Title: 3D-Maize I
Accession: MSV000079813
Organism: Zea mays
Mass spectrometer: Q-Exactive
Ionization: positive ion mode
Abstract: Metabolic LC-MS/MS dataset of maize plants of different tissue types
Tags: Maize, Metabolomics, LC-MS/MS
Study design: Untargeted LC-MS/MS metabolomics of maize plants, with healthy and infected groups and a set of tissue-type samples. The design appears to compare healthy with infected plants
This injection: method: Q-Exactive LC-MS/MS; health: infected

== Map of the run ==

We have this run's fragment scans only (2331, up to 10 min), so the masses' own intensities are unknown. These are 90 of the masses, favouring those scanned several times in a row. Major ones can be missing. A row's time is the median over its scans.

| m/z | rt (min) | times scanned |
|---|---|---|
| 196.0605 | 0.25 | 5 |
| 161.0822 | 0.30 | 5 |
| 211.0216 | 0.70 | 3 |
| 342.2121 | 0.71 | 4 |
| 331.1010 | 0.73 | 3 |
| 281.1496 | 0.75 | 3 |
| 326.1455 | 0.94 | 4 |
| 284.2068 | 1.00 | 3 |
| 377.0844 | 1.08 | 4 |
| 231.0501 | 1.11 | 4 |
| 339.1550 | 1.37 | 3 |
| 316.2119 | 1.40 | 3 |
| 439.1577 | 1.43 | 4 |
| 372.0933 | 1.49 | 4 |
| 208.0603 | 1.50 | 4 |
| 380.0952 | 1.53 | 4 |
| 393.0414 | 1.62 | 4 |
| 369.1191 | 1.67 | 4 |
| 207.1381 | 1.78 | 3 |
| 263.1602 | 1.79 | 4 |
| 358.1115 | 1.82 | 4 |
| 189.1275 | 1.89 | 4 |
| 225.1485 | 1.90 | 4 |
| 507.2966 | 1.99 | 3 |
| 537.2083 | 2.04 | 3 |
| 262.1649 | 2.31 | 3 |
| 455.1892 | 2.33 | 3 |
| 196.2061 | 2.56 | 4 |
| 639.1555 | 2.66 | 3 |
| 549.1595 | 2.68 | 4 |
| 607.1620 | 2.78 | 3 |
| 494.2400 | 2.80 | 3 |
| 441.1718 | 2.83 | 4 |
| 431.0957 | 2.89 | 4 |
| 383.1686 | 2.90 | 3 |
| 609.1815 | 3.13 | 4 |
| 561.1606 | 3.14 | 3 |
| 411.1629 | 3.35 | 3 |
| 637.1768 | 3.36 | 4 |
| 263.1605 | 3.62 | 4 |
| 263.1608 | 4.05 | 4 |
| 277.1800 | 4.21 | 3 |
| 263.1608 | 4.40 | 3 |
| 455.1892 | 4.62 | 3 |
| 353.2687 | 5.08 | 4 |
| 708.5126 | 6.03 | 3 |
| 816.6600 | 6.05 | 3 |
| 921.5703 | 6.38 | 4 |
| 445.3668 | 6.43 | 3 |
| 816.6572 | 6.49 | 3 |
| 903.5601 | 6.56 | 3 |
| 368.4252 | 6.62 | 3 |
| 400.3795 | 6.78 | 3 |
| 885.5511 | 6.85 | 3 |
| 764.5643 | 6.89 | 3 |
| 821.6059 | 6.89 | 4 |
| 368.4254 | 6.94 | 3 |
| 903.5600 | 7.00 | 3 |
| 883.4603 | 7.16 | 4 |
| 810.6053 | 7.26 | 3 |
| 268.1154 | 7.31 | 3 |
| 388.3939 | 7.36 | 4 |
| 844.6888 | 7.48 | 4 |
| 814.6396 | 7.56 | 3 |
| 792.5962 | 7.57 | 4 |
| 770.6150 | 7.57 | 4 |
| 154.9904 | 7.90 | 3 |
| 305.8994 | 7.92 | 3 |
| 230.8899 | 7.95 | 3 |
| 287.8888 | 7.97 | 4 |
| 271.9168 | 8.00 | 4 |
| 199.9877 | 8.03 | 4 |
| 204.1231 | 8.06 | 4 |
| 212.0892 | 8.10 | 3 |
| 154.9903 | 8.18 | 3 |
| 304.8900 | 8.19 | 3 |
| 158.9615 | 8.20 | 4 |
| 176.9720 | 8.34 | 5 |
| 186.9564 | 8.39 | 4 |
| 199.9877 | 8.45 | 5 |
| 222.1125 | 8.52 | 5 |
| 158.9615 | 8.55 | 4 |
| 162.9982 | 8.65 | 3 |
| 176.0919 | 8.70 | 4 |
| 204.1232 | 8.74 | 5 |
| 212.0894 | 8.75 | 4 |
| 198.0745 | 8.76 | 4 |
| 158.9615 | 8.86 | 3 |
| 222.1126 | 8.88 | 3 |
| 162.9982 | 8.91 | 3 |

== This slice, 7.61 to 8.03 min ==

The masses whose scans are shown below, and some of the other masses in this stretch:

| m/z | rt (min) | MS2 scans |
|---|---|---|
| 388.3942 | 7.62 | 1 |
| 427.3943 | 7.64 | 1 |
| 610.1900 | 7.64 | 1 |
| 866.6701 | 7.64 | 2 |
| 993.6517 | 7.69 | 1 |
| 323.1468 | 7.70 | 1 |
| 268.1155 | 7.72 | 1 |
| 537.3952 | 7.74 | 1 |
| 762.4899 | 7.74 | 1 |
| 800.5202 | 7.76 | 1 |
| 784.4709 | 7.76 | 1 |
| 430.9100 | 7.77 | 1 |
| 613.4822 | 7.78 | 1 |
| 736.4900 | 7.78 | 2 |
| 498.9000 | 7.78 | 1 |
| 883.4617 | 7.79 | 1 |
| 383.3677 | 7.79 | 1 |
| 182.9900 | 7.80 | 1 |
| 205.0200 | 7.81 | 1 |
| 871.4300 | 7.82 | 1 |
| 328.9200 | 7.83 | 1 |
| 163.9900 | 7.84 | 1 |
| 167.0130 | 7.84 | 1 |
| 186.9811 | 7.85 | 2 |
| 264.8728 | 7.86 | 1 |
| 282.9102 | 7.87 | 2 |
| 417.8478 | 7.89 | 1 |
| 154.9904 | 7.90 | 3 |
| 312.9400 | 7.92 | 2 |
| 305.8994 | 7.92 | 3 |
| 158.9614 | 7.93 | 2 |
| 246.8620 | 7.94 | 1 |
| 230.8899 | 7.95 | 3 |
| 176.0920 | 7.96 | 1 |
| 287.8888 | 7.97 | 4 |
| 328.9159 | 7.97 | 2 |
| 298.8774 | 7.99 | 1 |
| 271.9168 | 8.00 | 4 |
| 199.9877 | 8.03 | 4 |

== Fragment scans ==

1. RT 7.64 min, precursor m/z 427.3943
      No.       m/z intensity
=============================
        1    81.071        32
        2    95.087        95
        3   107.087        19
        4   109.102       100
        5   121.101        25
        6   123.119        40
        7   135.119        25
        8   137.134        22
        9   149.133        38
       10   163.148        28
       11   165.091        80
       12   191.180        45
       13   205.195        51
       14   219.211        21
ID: The ion is C30H51O+. This ion alone may not settle the call. Some main peaks are unassigned, so the spectrum may be mixed.

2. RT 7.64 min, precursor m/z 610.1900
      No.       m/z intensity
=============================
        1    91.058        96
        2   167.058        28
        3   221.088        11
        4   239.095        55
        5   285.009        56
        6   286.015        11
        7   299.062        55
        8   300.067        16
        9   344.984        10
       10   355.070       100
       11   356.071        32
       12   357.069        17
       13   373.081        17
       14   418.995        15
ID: Likely siloxane background ion.

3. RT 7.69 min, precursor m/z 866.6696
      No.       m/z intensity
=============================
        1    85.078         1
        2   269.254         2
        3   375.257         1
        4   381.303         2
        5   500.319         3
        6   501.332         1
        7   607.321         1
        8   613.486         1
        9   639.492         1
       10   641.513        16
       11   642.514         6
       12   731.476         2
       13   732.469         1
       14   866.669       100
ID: Ion formula probably C48H93NNaO10+. This scan alone may not settle the call.

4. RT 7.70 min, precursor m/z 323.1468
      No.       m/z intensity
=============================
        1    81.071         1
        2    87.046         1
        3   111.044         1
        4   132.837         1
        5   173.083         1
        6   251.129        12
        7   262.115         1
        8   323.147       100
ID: Ion formula probably C15H24NaO6+. This scan alone may not settle the call.

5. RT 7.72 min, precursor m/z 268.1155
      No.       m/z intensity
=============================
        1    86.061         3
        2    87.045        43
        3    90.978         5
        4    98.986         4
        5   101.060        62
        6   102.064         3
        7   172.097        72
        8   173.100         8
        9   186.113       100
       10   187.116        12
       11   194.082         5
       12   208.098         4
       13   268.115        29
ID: C11H19NNaO5+; most likely C11H19NO5 as [M+Na]+. No structure assigned. This ion alone may not settle the call.

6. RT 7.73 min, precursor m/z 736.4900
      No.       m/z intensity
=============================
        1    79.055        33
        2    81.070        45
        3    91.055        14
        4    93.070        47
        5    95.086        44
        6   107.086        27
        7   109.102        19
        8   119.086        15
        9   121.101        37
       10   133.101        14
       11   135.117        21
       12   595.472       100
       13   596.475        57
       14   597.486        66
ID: phosphatidylethanolamine; PE 36:6; C41H70NO8P; [M+H]+.

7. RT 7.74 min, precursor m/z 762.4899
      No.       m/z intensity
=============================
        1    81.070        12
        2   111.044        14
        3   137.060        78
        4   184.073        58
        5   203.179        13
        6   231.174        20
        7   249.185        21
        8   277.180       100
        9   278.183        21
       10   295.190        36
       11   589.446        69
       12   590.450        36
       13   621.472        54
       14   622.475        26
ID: Precursor loses C2H8NO4P to 621.472. By mass alone: 111.044 C6H7O2+, 81.070 C6H9+.

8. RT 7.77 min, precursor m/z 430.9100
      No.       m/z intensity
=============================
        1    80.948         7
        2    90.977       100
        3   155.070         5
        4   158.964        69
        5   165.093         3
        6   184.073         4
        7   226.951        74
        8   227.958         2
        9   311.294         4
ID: Likely salt cluster ion.

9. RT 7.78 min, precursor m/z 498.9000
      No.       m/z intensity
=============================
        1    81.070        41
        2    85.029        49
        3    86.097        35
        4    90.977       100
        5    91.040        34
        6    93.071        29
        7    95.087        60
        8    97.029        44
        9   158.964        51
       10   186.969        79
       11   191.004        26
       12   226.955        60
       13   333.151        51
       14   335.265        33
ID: Likely salt cluster ion. This scan alone may not settle the call.

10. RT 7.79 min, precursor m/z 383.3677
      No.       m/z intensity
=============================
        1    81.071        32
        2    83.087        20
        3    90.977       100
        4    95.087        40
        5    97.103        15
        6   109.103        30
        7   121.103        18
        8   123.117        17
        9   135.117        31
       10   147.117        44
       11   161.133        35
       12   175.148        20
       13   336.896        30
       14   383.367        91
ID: The ion is C28H47+. This scan alone may not settle the call.

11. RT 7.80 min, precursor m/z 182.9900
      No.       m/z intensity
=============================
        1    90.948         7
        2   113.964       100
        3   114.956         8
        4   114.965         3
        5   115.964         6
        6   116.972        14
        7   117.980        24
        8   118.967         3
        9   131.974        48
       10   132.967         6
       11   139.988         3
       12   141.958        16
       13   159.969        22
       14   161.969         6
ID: Likely inorganic or metal-containing ion.

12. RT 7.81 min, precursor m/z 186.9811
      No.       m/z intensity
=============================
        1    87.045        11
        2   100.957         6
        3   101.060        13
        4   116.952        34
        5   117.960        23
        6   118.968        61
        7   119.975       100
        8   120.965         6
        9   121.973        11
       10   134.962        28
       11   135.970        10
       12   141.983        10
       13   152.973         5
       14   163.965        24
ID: Likely inorganic or metal-containing ion.

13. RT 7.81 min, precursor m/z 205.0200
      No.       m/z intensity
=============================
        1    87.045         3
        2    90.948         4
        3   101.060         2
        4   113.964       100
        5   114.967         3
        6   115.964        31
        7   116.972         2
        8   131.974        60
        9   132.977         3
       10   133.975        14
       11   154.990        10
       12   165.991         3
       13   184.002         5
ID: Likely inorganic or metal-containing ion.

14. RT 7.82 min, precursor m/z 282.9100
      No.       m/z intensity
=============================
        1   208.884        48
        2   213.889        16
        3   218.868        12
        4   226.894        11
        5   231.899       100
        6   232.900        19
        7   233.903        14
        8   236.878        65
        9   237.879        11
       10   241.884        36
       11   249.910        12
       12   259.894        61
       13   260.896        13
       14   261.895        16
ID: Likely inorganic or metal-containing ion.

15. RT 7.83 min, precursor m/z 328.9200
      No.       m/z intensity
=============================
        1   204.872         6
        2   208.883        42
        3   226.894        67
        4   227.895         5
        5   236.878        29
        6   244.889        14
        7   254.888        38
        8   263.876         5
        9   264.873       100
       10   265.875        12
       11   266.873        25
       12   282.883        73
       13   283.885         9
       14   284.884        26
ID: Likely inorganic or metal-containing ion.

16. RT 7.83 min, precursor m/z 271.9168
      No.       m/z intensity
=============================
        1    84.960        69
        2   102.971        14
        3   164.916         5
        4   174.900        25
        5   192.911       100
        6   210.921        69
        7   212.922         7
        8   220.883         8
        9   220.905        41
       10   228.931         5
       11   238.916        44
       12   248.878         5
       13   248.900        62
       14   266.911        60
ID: Likely inorganic or metal-containing ion.

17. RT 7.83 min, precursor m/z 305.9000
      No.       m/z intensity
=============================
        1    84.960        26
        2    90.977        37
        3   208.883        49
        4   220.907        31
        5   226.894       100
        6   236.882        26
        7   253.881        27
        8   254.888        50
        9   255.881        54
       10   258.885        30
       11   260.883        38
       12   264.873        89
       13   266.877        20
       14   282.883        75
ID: Likely inorganic or metal-containing ion.

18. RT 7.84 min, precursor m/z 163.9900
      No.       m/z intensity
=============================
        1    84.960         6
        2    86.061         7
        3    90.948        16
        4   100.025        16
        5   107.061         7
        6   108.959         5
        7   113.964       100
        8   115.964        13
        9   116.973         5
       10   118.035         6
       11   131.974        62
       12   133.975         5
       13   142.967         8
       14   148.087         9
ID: Likely inorganic or metal-containing ion.

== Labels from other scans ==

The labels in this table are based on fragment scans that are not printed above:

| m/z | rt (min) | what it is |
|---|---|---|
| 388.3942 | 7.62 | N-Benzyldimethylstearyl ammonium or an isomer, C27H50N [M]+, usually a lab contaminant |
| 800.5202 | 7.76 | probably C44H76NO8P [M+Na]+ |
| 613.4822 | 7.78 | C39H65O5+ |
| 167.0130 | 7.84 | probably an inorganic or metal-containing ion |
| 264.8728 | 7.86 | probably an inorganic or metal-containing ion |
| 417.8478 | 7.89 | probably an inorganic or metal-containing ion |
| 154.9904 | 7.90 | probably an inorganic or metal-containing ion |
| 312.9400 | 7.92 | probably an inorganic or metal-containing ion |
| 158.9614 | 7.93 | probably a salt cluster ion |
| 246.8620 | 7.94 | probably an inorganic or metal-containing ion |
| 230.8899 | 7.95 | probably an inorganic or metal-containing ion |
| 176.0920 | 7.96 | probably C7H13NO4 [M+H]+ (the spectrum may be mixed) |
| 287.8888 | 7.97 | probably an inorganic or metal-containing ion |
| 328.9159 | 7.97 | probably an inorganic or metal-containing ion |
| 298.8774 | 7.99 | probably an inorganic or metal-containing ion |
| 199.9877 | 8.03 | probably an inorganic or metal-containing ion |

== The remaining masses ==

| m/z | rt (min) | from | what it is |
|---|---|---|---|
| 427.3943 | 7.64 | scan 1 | probably C30H51O+ (the spectrum may be mixed) |
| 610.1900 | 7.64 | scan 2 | probably a siloxane background ion |
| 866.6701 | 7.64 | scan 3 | tentatively C48H93NNaO10+ |
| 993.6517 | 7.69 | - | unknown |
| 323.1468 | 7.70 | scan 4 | tentatively C15H24NaO6+ |
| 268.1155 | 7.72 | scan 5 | probably C11H19NO5 [M+Na]+ |
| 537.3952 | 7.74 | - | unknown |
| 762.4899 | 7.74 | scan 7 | unknown |
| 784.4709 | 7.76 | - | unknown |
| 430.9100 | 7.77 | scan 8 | probably a salt cluster ion |
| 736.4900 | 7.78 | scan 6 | PE 36:6, C41H70NO8P [M+H]+ |
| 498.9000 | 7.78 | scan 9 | probably a salt cluster ion |
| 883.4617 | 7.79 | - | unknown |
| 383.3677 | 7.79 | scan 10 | probably C28H47+ |
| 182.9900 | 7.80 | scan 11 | probably an inorganic or metal-containing ion |
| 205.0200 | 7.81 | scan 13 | probably an inorganic or metal-containing ion |
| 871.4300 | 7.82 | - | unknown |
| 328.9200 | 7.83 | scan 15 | probably an inorganic or metal-containing ion |
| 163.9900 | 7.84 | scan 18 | probably an inorganic or metal-containing ion |
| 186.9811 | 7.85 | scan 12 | probably an inorganic or metal-containing ion |
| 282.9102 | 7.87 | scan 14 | probably an inorganic or metal-containing ion |
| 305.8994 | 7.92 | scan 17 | probably an inorganic or metal-containing ion |
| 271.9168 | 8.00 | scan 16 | probably an inorganic or metal-containing ion |